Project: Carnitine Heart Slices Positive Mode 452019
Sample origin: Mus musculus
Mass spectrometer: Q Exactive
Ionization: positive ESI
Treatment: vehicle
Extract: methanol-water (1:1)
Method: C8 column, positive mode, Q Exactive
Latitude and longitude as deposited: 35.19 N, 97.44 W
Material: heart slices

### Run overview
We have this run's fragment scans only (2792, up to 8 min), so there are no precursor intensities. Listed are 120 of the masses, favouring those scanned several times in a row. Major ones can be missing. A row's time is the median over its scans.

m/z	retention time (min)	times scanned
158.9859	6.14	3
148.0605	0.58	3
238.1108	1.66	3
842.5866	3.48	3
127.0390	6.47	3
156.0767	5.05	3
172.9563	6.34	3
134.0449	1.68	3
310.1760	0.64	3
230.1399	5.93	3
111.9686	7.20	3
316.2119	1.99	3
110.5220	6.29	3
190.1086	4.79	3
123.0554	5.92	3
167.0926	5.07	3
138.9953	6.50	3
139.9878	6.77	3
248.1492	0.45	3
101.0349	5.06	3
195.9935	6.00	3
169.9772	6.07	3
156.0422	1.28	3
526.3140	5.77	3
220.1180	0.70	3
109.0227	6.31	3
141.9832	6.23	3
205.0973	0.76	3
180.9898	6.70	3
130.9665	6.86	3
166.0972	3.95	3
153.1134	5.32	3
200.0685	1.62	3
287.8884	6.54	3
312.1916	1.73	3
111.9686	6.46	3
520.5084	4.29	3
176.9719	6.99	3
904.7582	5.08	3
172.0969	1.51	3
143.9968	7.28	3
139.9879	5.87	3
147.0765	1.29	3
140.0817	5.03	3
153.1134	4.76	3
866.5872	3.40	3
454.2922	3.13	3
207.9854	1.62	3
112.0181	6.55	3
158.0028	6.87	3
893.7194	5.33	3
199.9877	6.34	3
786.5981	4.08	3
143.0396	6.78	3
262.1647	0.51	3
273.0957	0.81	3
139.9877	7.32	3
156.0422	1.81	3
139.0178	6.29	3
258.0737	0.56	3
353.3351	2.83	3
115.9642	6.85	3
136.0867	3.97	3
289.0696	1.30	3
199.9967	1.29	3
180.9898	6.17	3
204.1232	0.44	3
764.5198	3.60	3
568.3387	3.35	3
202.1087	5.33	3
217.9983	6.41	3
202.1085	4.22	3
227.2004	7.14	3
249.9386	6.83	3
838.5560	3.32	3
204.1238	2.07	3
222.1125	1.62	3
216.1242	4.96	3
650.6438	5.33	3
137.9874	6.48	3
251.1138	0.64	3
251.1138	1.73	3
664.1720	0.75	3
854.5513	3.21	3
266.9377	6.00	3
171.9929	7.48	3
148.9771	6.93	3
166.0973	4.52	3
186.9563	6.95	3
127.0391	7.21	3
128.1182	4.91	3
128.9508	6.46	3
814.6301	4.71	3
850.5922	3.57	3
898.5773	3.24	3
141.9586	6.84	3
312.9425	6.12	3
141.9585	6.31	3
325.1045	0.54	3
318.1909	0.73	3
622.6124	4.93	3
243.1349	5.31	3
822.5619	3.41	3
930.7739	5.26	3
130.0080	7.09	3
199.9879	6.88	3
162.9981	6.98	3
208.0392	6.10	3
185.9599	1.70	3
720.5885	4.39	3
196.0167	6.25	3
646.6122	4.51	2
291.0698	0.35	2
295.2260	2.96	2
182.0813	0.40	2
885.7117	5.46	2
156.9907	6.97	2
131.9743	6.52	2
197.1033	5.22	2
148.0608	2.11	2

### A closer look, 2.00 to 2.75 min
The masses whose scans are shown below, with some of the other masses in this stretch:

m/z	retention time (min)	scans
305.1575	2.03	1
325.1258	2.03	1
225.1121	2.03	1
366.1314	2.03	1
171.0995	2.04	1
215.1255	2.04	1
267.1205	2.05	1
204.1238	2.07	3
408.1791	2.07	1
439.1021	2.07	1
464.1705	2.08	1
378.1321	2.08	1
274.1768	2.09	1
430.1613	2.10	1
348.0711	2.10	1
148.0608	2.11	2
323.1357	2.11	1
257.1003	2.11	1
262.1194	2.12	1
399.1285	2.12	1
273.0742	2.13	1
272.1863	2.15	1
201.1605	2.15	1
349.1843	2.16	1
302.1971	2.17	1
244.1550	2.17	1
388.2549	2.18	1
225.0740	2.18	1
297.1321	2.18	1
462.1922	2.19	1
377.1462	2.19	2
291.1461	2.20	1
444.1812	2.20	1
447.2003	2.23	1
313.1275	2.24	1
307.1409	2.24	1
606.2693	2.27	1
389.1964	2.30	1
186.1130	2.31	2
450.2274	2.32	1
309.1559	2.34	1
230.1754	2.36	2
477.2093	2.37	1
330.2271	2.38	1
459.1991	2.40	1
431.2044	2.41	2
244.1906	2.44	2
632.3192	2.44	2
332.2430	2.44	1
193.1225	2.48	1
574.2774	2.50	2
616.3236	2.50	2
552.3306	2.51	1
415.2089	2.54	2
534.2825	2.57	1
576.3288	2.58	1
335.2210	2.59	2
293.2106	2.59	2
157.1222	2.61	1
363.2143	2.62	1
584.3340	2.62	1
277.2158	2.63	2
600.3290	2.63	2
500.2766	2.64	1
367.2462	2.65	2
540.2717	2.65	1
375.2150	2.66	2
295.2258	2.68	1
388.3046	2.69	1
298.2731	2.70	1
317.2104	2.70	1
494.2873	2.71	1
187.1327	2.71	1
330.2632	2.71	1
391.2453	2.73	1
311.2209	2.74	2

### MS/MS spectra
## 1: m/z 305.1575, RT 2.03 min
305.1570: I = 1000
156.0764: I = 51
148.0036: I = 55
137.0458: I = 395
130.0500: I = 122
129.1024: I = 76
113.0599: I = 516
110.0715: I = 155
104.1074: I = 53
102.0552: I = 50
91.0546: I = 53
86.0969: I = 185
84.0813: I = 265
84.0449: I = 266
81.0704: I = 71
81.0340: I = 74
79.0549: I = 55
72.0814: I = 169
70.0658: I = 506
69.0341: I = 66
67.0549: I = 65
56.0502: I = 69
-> Fragments with one fitting formula: 156.0764 C6H10N3O2+, 130.0500 C5H8NO3+, 110.0715 C5H8N3+, 104.1074 C5H14NO+, 102.0552 C4H8NO2+, 91.0546 C7H7+, 86.0969 C5H12N+, 84.0813 C5H10N+, 84.0449 C4H6NO+, 81.0704 C6H9+, 81.0340 C5H5O+, 79.0549 C6H7+, 72.0814 C4H10N+, 70.0658 C4H8N+, 69.0341 C4H5O+, 67.0549 C5H7+, 56.0502 C3H6N+. Often a marker: 110.0715 (histidine immonium), 84.0813 (lysine or pipecolate immonium), 84.0449 (glutamate or glutamine fragment); isomers are possible. No formula scored well. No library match.

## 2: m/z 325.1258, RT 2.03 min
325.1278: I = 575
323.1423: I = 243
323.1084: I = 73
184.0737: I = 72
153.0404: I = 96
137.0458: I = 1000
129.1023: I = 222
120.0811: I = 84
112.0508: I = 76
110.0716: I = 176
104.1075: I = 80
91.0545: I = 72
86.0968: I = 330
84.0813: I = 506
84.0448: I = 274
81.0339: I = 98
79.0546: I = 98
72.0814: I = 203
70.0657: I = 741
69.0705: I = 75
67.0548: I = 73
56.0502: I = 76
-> Fragments with one fitting formula: 120.0811 C8H10N+, 112.0508 C4H6N3O+, 110.0716 C5H8N3+, 104.1075 C5H14NO+, 91.0545 C7H7+, 86.0968 C5H12N+, 84.0813 C5H10N+, 84.0448 C4H6NO+, 81.0339 C5H5O+, 79.0546 C6H7+, 72.0814 C4H10N+, 70.0657 C4H8N+, 69.0705 C5H9+, 67.0548 C5H7+, 56.0502 C3H6N+. Often a marker: 110.0716 (histidine immonium), 84.0813 (lysine or pipecolate immonium), 84.0448 (glutamate or glutamine fragment); isomers are possible. Formula candidates: C12H17N6O5+ 0.18. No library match.

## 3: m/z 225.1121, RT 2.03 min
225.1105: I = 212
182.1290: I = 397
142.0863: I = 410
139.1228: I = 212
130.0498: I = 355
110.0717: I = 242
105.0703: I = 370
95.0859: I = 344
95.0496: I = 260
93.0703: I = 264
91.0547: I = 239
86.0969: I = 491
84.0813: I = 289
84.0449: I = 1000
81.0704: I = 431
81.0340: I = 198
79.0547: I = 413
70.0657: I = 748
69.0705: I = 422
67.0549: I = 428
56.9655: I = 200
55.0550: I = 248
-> Losses from the precursor: C5H8O4 to 93.0703, C6H10O4 to 79.0547. Fragments with one fitting formula: 105.0703 C8H9+, 95.0859 C7H11+, 95.0496 C6H7O+, 93.0703 C7H9+, 91.0547 C7H7+, 86.0969 C5H12N+, 84.0813 C5H10N+, 81.0704 C6H9+, 81.0340 C5H5O+, 79.0547 C6H7+, 70.0657 C4H8N+, 69.0705 C5H9+, 67.0549 C5H7+, 55.0550 C4H7+. Often a marker: 91.0547 (benzyl or tropylium), 86.0969 (leucine or isoleucine immonium), 84.0813 (lysine or pipecolate immonium); isomers are possible. No formula scored well. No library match.

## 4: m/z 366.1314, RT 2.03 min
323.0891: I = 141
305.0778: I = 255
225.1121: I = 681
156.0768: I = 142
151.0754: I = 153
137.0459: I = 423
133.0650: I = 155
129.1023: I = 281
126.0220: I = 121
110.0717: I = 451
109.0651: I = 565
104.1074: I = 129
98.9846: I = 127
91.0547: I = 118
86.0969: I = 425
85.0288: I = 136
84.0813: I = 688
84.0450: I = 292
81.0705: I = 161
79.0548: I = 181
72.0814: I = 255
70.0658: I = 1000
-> Fragments with one fitting formula: 156.0768 C6H10N3O2+, 109.0651 C7H9O+, 104.1074 C5H14NO+, 91.0547 C7H7+, 86.0969 C5H12N+, 85.0288 C4H5O2+, 84.0813 C5H10N+, 84.0450 C4H6NO+, 81.0705 C6H9+, 79.0548 C6H7+, 72.0814 C4H10N+, 70.0658 C4H8N+. Often a marker: 84.0813 (lysine or pipecolate immonium), 84.0450 (glutamate or glutamine fragment), 70.0658 (proline immonium); isomers are possible. No formula scored well. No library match.

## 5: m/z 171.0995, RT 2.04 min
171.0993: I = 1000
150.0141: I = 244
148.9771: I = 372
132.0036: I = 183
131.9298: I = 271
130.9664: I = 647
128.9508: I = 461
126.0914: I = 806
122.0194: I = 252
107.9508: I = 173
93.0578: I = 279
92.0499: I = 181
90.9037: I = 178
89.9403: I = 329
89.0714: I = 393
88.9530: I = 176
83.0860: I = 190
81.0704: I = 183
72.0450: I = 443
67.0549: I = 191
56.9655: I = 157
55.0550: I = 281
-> Best ion formula, uncertain: C12H12N+. What was isolated is the M+1 isotope of that ion.

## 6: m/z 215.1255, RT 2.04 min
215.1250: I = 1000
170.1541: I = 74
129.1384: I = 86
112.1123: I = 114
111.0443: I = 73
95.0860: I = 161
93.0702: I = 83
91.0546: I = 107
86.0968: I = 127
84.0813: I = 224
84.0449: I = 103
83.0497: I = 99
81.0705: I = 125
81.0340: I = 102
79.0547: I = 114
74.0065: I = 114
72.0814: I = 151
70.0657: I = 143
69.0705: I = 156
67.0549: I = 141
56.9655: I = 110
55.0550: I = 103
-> Fragments with one fitting formula: 112.1123 C7H14N+, 86.0968 C5H12N+, 84.0813 C5H10N+, 72.0814 C4H10N+, 70.0657 C4H8N+. Often a marker: 86.0968 (leucine or isoleucine immonium), 84.0813 (lysine or pipecolate immonium), 70.0657 (proline immonium); isomers are possible. No formula scored well. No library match.

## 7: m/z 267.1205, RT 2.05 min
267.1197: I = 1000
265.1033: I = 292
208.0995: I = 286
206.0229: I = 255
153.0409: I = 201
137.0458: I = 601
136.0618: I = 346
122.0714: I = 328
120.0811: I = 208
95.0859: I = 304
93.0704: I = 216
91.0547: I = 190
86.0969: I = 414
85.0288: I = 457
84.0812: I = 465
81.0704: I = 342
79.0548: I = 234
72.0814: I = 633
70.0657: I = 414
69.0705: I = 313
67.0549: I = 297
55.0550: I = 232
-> Fragments with one fitting formula: 122.0714 C6H8N3+, 120.0811 C8H10N+, 95.0859 C7H11+, 93.0704 C7H9+, 91.0547 C7H7+, 86.0969 C5H12N+, 85.0288 C4H5O2+, 84.0812 C5H10N+, 81.0704 C6H9+, 79.0548 C6H7+, 72.0814 C4H10N+, 70.0657 C4H8N+, 69.0705 C5H9+, 67.0549 C5H7+, 55.0550 C4H7+. Often a marker: 120.0811 (phenylalanine immonium), 91.0547 (benzyl or tropylium), 86.0969 (leucine or isoleucine immonium); isomers are possible. No formula scored well. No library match.

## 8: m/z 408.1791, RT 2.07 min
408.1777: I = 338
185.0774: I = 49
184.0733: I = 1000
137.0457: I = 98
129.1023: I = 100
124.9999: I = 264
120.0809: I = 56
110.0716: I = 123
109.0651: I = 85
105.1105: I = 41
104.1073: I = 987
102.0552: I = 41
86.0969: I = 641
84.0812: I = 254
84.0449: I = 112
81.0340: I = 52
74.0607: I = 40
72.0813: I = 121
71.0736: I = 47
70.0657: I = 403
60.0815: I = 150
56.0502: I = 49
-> Fragments with one fitting formula: 120.0809 C8H10N+, 110.0716 C5H8N3+, 109.0651 C7H9O+, 104.1073 C5H14NO+, 86.0969 C5H12N+, 84.0812 C5H10N+, 84.0449 C4H6NO+, 81.0340 C5H5O+, 72.0813 C4H10N+, 70.0657 C4H8N+, 60.0815 C3H10N+. Often a marker: 104.1073 (choline), 84.0812 (lysine or pipecolate immonium), 70.0657 (proline immonium); isomers are possible. No formula scored well. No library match.

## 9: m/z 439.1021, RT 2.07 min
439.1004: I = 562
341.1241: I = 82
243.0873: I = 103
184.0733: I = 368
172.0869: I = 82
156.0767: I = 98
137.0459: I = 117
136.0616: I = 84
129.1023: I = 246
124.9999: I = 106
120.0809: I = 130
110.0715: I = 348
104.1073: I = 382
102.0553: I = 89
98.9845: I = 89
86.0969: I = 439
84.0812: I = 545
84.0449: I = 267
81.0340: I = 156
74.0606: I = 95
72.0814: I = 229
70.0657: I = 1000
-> Best ion formula, uncertain: C17H20N4O8P+. Estimated probability 0.62.
Structure candidates for C17H19N4O8P [M+H]+, most likely first: Cc1cc2nc3c(O)nc(=O)nc-3n(CC(O)C(O)C3COP(=O)(O)O3)c2cc1C (0.48); not listed (0.52)
Assigned peaks: 439.1004 C17H20N4O8P+ precursor; 341.1241 C17H17N4O4+; 172.0869 C10H10N3+; 156.0767 C6H10N3O2+; 137.0459 C5H5N4O+; 136.0616 C4H10NO4+; 129.1023 C6H13N2O+; 124.9999 C2H6O4P+; 120.0809 C8H10N+; 110.0715 C5H8N3+; 104.1073 C5H14NO+; 102.0553 C4H8NO2+; 98.9845 H4O4P+; 86.0969 C5H12N+; 84.0812 C5H10N+; 84.0449 C4H6NO+; 81.0340 C5H5O+; 74.0606 C3H8NO+; 72.0814 C4H10N+; 70.0657 C4H8N+

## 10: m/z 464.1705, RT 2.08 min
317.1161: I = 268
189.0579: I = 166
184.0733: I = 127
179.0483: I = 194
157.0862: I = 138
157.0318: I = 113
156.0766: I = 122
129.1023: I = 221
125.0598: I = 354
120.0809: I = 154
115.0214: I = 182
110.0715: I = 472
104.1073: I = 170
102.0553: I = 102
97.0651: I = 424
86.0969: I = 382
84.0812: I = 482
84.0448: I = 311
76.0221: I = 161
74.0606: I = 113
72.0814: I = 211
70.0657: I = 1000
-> Best ion formula, uncertain: C18H30N3O9S+. Estimated probability 0.69.
Assigned peaks: 317.1161 C13H21N2O5S+; 157.0862 C8H13O3+; 157.0318 C7H9O2S+; 156.0766 C6H10N3O2+; 129.1023 C6H13N2O+; 125.0598 C7H9O2+; 120.0809 C8H10N+; 115.0214 C5H7OS+; 110.0715 C5H8N3+; 104.1073 C5H14NO+; 102.0553 C4H8NO2+; 97.0651 C6H9O+; 86.0969 C5H12N+; 84.0812 C5H10N+; 84.0448 C4H6NO+; 76.0221 C2H6NS+; 74.0606 C3H8NO+; 72.0814 C4H10N+; 70.0657 C4H8N+

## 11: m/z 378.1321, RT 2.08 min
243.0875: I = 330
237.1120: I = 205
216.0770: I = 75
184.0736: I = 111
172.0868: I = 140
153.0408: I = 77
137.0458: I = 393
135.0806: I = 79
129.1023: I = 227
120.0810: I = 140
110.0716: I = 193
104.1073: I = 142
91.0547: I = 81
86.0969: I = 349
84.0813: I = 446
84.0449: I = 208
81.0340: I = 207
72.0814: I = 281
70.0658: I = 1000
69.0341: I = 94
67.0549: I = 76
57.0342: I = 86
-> Fragments with one fitting formula: 172.0868 C10H10N3+, 120.0810 C8H10N+, 110.0716 C5H8N3+, 104.1073 C5H14NO+, 91.0547 C7H7+, 86.0969 C5H12N+, 84.0813 C5H10N+, 84.0449 C4H6NO+, 81.0340 C5H5O+, 72.0814 C4H10N+, 70.0658 C4H8N+, 69.0341 C4H5O+, 67.0549 C5H7+, 57.0342 C3H5O+. Often a marker: 110.0716 (histidine immonium), 84.0813 (lysine or pipecolate immonium), 84.0449 (glutamate or glutamine fragment); isomers are possible. Formula candidates: C17H21ClN5O3+ 0.09. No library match.

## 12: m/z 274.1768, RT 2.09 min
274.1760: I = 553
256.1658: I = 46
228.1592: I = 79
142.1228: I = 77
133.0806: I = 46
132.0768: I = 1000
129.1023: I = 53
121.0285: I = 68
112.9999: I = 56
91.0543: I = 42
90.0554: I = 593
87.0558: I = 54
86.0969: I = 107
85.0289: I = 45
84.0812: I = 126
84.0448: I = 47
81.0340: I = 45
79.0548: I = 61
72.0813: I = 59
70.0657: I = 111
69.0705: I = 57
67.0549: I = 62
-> Formula candidates: C12H24N3O4+ 0.51. Top candidate: [M+H]+ of C12H23N3O4. Under C12H24N3O4+: fragment formulas: 256.1658 C12H22N3O3+, 142.1228 C8H16NO+, 132.0768 C4H10N3O2+, 129.1023 C6H13N2O+, 121.0285 C7H5O2+, 91.0543 C7H7+, 90.0554 C3H8NO2+, 87.0558 C3H7N2O+, 86.0969 C5H12N+, 85.0289 C4H5O2+, 84.0812 C5H10N+, 84.0448 C4H6NO+, 81.0340 C5H5O+, 79.0548 C6H7+, 72.0813 C4H10N+, 70.0657 C4H8N+, 69.0705 C5H9+, 67.0549 C5H7+. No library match.

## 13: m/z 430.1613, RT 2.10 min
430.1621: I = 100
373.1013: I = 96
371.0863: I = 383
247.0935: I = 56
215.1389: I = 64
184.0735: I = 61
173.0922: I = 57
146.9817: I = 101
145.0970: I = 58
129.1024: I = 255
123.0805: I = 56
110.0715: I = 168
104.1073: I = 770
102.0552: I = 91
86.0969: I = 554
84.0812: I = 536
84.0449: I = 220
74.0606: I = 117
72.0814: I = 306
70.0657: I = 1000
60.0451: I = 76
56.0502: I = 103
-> Fragments with one fitting formula: 173.0922 C7H13N2O3+, 145.0970 C6H13N2O2+, 110.0715 C5H8N3+, 104.1073 C5H14NO+, 102.0552 C4H8NO2+, 86.0969 C5H12N+, 84.0812 C5H10N+, 84.0449 C4H6NO+, 74.0606 C3H8NO+, 72.0814 C4H10N+, 70.0657 C4H8N+, 60.0451 C2H6NO+, 56.0502 C3H6N+. Often a marker: 110.0715 (histidine immonium), 104.1073 (choline), 84.0812 (lysine or pipecolate immonium); isomers are possible. No formula scored well. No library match.

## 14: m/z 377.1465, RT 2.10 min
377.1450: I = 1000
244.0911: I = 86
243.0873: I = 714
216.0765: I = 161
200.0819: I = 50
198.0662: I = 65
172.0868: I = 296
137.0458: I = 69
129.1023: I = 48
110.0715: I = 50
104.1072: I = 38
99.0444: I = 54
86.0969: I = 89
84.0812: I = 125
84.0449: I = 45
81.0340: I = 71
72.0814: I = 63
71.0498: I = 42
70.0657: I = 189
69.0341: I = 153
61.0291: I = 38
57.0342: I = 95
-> C17H20N4O6, [M+H]+: Riboflavin or an isomer (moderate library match). C(O)(Cn1c2nc(=O)nc(O)c-2nc2cc(C)c(C)cc21)C(O)C(O)CO. Belongs to Organoheterocyclic compounds > Pteridines and derivatives.
Assigned peaks: 377.1450 C17H21N4O6+ precursor; 216.0765 C11H10N3O2+; 200.0819 C11H10N3O+; 198.0662 C11H8N3O+; 172.0868 C10H10N3+; 99.0444 C5H7O2+; 81.0340 C5H5O+; 71.0498 C4H7O+; 69.0341 C4H5O+; 61.0291 C2H5O2+; 57.0342 C3H5O+

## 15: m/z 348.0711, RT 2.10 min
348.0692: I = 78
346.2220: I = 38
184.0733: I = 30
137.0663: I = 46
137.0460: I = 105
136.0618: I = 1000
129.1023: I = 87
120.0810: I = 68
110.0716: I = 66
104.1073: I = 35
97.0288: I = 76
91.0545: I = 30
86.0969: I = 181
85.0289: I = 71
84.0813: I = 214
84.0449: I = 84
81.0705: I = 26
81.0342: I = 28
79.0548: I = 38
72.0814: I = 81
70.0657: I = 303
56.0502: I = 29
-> [M+H]+ of C10H14N5O7P, probably adenosine 5'-monophosphate, Nc1ncnc2c1ncn2C1OC(COP(=O)(O)O)C(O)C1O. Estimated probability 0.76. Likely class: Purine nucleotides.
Structure candidates for C10H14N5O7P [M+H]+, most likely first: adenosine 5'-monophosphate, Nc1ncnc2c1ncn2C1OC(COP(=O)(O)O)C(O)C1O (0.76); 2'-Adenylic acid, Nc1ncnc2c1ncn2C1OC(CO)C(O)C1OP(=O)(O)O (0.03); not listed (0.21)
Assigned peaks: 348.0692 C10H15N5O7P+ precursor; 137.0460 C5H5N4O+; 129.1023 C6H13N2O+; 120.0810 C8H10N+; 110.0716 C5H8N3+; 97.0288 C5H5O2+; 86.0969 C5H12N+; 85.0289 C4H5O2+; 84.0813 C5H10N+; 84.0449 C4H6NO+; 72.0814 C4H10N+; 70.0657 C4H8N+

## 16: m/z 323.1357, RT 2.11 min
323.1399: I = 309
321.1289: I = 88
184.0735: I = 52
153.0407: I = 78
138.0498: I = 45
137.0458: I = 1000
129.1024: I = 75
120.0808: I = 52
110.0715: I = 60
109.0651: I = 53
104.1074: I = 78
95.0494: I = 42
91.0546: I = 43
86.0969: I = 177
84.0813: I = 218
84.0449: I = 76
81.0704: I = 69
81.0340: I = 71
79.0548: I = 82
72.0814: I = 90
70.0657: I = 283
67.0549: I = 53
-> Fragments with one fitting formula: 120.0808 C8H10N+, 110.0715 C5H8N3+, 109.0651 C7H9O+, 104.1074 C5H14NO+, 86.0969 C5H12N+, 84.0813 C5H10N+, 84.0449 C4H6NO+, 81.0704 C6H9+, 81.0340 C5H5O+, 79.0548 C6H7+, 72.0814 C4H10N+, 70.0657 C4H8N+, 67.0549 C5H7+. Often a marker: 84.0813 (lysine or pipecolate immonium), 70.0657 (proline immonium); isomers are possible. Formula candidates: C17H18F3N2O+ 0.49. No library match.

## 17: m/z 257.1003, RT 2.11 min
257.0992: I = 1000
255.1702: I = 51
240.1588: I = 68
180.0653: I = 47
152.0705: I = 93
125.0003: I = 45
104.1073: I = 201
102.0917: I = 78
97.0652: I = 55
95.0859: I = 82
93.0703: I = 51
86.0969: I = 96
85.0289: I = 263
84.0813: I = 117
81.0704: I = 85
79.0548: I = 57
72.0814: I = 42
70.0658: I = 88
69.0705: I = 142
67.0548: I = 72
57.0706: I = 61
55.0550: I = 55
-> Fragments with one fitting formula: 104.1073 C5H14NO+, 102.0917 C5H12NO+, 97.0652 C6H9O+, 95.0859 C7H11+, 93.0703 C7H9+, 86.0969 C5H12N+, 85.0289 C4H5O2+, 84.0813 C5H10N+, 81.0704 C6H9+, 79.0548 C6H7+, 72.0814 C4H10N+, 70.0658 C4H8N+, 69.0705 C5H9+, 67.0548 C5H7+, 57.0706 C4H9+, 55.0550 C4H7+. Often a marker: 104.1073 (choline), 84.0813 (lysine or pipecolate immonium), 70.0658 (proline immonium); isomers are possible. No formula scored well. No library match.

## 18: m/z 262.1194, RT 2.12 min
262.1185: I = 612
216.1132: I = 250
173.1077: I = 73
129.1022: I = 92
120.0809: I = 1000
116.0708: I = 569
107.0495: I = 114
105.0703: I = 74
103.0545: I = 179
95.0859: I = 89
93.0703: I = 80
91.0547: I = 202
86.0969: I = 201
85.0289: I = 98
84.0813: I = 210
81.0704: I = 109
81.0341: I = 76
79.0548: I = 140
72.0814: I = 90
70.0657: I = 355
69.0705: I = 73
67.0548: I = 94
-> Formula candidates: C13H16N3O3+ 0.50. Top candidate: [M+H]+ of C13H15N3O3. Under C13H16N3O3+: assigned ions: 216.1132 C12H14N3O+, 173.1077 C11H13N2+, 120.0809 C8H10N+, 116.0708 C5H10NO2+, 107.0495 C7H7O+, 105.0703 C8H9+, 103.0545 C8H7+, 95.0859 C7H11+, 93.0703 C7H9+, 91.0547 C7H7+, 86.0969 C5H12N+, 85.0289 C4H5O2+, 84.0813 C5H10N+, 81.0704 C6H9+, 81.0341 C5H5O+, 79.0548 C6H7+, 72.0814 C4H10N+, 70.0657 C4H8N+, 69.0705 C5H9+, 67.0548 C5H7+. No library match.

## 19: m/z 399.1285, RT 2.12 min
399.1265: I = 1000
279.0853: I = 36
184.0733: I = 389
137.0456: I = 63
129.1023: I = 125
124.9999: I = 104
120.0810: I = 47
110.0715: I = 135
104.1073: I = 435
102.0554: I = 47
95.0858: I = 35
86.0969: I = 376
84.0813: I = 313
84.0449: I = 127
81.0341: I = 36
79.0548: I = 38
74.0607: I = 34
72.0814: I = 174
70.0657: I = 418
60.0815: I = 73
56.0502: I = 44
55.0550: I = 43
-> Appears at about the same time as scan 14, and together they fit one molecule, C17H20N4O6, as [M+H]+ there and [M+Na]+ here. From this scan alone: Fragments with one fitting formula: 120.0810 C8H10N+, 110.0715 C5H8N3+, 104.1073 C5H14NO+, 102.0554 C4H8NO2+, 95.0858 C7H11+, 86.0969 C5H12N+, 84.0813 C5H10N+, 84.0449 C4H6NO+, 81.0341 C5H5O+, 79.0548 C6H7+, 74.0607 C3H8NO+, 72.0814 C4H10N+, 70.0657 C4H8N+, 60.0815 C3H10N+, 56.0502 C3H6N+, 55.0550 C4H7+. Often a marker: 110.0715 (histidine immonium), 104.1073 (choline), 84.0813 (lysine or pipecolate immonium); isomers are possible. Formula candidates: C19H19N4O6+ 0.17. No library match.

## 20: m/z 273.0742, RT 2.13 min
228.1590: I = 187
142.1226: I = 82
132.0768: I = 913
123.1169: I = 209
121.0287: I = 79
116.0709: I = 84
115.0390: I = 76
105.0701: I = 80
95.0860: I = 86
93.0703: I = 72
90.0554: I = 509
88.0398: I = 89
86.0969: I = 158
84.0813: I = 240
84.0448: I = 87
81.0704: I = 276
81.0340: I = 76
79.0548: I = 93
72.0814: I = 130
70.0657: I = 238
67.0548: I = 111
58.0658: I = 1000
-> Fragments with one fitting formula: 116.0709 C5H10NO2+, 115.0390 C5H7O3+, 105.0701 C8H9+, 95.0860 C7H11+, 93.0703 C7H9+, 90.0554 C3H8NO2+, 88.0398 C3H6NO2+, 86.0969 C5H12N+, 84.0813 C5H10N+, 84.0448 C4H6NO+, 81.0704 C6H9+, 81.0340 C5H5O+, 79.0548 C6H7+, 72.0814 C4H10N+, 70.0657 C4H8N+, 67.0548 C5H7+, 58.0658 C3H8N+. Often a marker: 86.0969 (leucine or isoleucine immonium), 84.0813 (lysine or pipecolate immonium), 70.0657 (proline immonium); isomers are possible. No formula scored well. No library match.

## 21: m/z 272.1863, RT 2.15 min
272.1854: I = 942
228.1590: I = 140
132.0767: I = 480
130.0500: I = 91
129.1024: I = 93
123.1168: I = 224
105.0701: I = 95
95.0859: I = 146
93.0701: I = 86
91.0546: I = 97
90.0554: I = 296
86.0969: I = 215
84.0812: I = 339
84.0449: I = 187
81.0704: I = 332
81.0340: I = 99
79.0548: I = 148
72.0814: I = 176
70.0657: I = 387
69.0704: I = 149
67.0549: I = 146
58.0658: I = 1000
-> Best ion formula, uncertain: C14H26NO4+. Estimated probability 0.65.
Assigned peaks: 272.1854 C14H26NO4+ precursor; 228.1590 C12H22NO3+; 130.0500 C5H8NO3+; 123.1168 C9H15+; 105.0701 C8H9+; 95.0859 C7H11+; 93.0701 C7H9+; 91.0546 C7H7+; 90.0554 C3H8NO2+; 86.0969 C5H12N+; 84.0812 C5H10N+; 84.0449 C4H6NO+; 81.0704 C6H9+; 81.0340 C5H5O+; 79.0548 C6H7+; 72.0814 C4H10N+; 70.0657 C4H8N+; 69.0704 C5H9+; 67.0549 C5H7+; 58.0658 C3H8N+

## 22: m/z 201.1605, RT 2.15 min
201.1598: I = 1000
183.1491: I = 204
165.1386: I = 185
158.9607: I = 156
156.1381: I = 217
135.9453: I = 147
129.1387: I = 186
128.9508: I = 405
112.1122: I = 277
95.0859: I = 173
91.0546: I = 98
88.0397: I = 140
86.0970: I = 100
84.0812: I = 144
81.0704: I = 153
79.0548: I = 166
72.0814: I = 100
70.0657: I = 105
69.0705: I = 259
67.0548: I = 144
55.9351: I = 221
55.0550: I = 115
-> Best ion formula, uncertain: C10H21N2O2+. The call may need more than this one scan. Estimated probability 0.76.
Assigned peaks: 201.1598 C10H21N2O2+ precursor; 183.1491 C10H19N2O+; 165.1386 C10H17N2+; 156.1381 C9H18NO+; 129.1387 C7H17N2+; 112.1122 C7H14N+; 95.0859 C7H11+; 91.0546 C7H7+; 88.0397 C3H6NO2+; 86.0970 C5H12N+; 84.0812 C5H10N+; 81.0704 C6H9+; 79.0548 C6H7+; 72.0814 C4H10N+; 70.0657 C4H8N+; 69.0705 C5H9+; 67.0548 C5H7+; 55.0550 C4H7+

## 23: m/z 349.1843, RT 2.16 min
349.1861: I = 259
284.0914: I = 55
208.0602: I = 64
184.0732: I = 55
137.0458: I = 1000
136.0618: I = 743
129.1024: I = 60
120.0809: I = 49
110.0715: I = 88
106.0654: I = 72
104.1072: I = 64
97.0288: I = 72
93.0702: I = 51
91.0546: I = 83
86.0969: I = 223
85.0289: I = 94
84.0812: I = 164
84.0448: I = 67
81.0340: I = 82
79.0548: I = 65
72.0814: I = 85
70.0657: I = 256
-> Fragments with one fitting formula: 110.0715 C5H8N3+, 106.0654 C7H8N+, 104.1072 C5H14NO+, 97.0288 C5H5O2+, 93.0702 C7H9+, 91.0546 C7H7+, 86.0969 C5H12N+, 85.0289 C4H5O2+, 84.0812 C5H10N+, 84.0448 C4H6NO+, 81.0340 C5H5O+, 79.0548 C6H7+, 72.0814 C4H10N+, 70.0657 C4H8N+. Often a marker: 84.0812 (lysine or pipecolate immonium), 70.0657 (proline immonium); isomers are possible. No formula scored well. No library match.

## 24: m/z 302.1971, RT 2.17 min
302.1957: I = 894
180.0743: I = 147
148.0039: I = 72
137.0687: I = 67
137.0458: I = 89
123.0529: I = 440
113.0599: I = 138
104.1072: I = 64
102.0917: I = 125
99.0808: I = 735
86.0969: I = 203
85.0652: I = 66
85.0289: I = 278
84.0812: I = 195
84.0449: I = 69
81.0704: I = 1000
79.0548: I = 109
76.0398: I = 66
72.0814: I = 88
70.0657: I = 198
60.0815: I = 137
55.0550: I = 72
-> Best ion formula, uncertain: C15H28NO5+. A better scan would help confirm this. Estimated probability 0.78.
Structure candidates for C15H27NO5 [M+H]+, most likely first: CC1CCCC(CC(=O)OC(CC(=O)[O-])C[N+](C)(C)C)O1 (in silico) (0.09); not listed (0.91)
Assigned peaks: 302.1957 C15H28NO5+ precursor; 137.0458 C4H9O5+; 113.0599 C6H9O2+; 104.1072 C5H14NO+; 102.0917 C5H12NO+; 99.0808 C6H11O+; 86.0969 C5H12N+; 85.0652 C5H9O+; 85.0289 C4H5O2+; 84.0812 C5H10N+; 84.0449 C4H6NO+; 81.0704 C6H9+; 79.0548 C6H7+; 76.0398 C2H6NO2+; 72.0814 C4H10N+; 70.0657 C4H8N+; 60.0815 C3H10N+; 55.0550 C4H7+

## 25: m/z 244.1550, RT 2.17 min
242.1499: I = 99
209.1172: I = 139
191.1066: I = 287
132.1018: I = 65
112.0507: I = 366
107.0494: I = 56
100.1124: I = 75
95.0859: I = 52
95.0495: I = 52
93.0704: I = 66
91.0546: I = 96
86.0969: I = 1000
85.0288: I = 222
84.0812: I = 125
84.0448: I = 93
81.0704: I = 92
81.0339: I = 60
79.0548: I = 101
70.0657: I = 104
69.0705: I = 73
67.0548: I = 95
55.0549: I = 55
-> Fragments with one fitting formula: 100.1124 C6H14N+, 95.0859 C7H11+, 95.0495 C6H7O+, 93.0704 C7H9+, 86.0969 C5H12N+, 85.0288 C4H5O2+, 84.0812 C5H10N+, 84.0448 C4H6NO+, 81.0704 C6H9+, 81.0339 C5H5O+, 79.0548 C6H7+, 70.0657 C4H8N+, 69.0705 C5H9+, 67.0548 C5H7+, 55.0549 C4H7+. Often a marker: 86.0969 (leucine or isoleucine immonium); isomers are possible. No formula scored well. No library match.

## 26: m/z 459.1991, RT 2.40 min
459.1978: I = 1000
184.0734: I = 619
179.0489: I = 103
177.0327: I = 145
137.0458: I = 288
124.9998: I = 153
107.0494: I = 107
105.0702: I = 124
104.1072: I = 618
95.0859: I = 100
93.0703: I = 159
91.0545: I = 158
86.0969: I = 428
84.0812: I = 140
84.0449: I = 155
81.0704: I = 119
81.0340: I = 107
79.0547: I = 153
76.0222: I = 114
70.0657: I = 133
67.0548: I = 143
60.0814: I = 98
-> Fragments with one fitting formula: 107.0494 C7H7O+, 105.0702 C8H9+, 104.1072 C5H14NO+, 95.0859 C7H11+, 93.0703 C7H9+, 91.0545 C7H7+, 86.0969 C5H12N+, 84.0812 C5H10N+, 84.0449 C4H6NO+, 81.0704 C6H9+, 81.0340 C5H5O+, 79.0547 C6H7+, 70.0657 C4H8N+, 67.0548 C5H7+, 60.0814 C3H10N+. Often a marker: 104.1072 (choline), 91.0545 (benzyl or tropylium), 84.0812 (lysine or pipecolate immonium); isomers are possible. No formula scored well. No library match.

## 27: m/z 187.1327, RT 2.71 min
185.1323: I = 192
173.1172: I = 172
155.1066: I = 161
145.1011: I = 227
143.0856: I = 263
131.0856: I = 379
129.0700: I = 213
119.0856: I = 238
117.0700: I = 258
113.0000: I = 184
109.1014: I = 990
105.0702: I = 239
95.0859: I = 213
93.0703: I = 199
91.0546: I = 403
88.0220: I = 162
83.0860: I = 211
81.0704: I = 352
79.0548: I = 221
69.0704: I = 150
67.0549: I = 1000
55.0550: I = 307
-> The ion is C10H19O3+. Estimated probability 0.98.
Assigned peaks: 173.1172 C9H17O3+; 155.1066 C9H15O2+; 119.0856 C9H11+; 117.0700 C9H9+; 109.1014 C8H13+; 105.0702 C8H9+; 95.0859 C7H11+; 93.0703 C7H9+; 91.0546 C7H7+; 83.0860 C6H11+; 81.0704 C6H9+; 79.0548 C6H7+; 69.0704 C5H9+; 67.0549 C5H7+; 55.0550 C4H7+

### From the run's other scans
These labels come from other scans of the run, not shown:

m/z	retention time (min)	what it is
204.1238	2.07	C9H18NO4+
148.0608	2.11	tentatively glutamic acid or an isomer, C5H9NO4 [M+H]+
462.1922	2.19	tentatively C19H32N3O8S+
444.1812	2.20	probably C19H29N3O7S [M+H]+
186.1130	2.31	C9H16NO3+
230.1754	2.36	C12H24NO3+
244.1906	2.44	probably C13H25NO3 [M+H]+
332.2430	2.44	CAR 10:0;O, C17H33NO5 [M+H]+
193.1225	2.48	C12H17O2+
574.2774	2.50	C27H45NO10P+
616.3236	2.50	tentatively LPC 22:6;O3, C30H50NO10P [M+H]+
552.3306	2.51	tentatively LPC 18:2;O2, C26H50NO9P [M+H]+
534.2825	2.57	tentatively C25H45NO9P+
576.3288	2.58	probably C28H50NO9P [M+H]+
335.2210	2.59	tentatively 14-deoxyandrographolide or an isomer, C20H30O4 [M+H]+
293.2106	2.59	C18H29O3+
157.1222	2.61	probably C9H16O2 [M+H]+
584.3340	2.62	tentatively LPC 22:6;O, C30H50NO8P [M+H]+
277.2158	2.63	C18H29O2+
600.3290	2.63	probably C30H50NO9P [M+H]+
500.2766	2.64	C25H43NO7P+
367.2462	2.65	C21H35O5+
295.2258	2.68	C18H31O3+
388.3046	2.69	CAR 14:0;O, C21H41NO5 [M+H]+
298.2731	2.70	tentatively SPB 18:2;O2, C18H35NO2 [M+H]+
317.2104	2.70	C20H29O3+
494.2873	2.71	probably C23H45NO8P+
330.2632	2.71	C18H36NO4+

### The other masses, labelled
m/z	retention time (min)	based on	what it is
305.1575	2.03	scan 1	unassigned
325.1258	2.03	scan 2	unassigned
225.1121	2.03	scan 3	unassigned
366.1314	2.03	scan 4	unassigned
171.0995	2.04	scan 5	perhaps an isotope peak of C12H12N+
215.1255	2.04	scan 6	unassigned
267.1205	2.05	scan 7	unassigned
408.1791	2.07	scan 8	unassigned
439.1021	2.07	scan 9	tentatively C17H20N4O8P+
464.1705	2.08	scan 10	tentatively C18H30N3O9S+
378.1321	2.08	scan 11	unassigned
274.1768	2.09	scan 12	unassigned
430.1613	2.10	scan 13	unassigned
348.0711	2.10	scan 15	likely adenosine 5'-monophosphate, C10H14N5O7P [M+H]+
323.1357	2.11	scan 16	unassigned
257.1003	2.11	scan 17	unassigned
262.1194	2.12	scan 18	unassigned
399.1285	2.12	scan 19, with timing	probably [M+Na]+ of the molecule that gives 377.1462 (tentatively Riboflavin or an isomer)
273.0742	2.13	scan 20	unassigned
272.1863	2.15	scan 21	tentatively C14H26NO4+
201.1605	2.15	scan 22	tentatively C10H21N2O2+
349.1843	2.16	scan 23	unassigned
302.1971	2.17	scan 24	tentatively C15H28NO5+
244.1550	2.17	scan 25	unassigned
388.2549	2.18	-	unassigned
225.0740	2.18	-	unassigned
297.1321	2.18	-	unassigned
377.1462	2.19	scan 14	tentatively Riboflavin or an isomer, C17H20N4O6 [M+H]+
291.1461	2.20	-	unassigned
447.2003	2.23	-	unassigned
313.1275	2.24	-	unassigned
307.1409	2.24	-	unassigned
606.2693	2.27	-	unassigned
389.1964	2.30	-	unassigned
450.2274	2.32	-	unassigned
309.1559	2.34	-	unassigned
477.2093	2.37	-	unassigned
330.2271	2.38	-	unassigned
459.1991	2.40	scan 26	unassigned
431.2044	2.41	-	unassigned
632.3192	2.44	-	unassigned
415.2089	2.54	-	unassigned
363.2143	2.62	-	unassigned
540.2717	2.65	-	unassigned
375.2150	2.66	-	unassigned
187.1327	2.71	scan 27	C10H19O3+
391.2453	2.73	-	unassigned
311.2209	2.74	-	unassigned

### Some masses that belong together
- At 2.19 min, 2 masses probably come from one molecule, tentatively Riboflavin or an isomer (C17H20N4O6): 377.1462 [M+H]+ and 399.1285 [M+Na]+.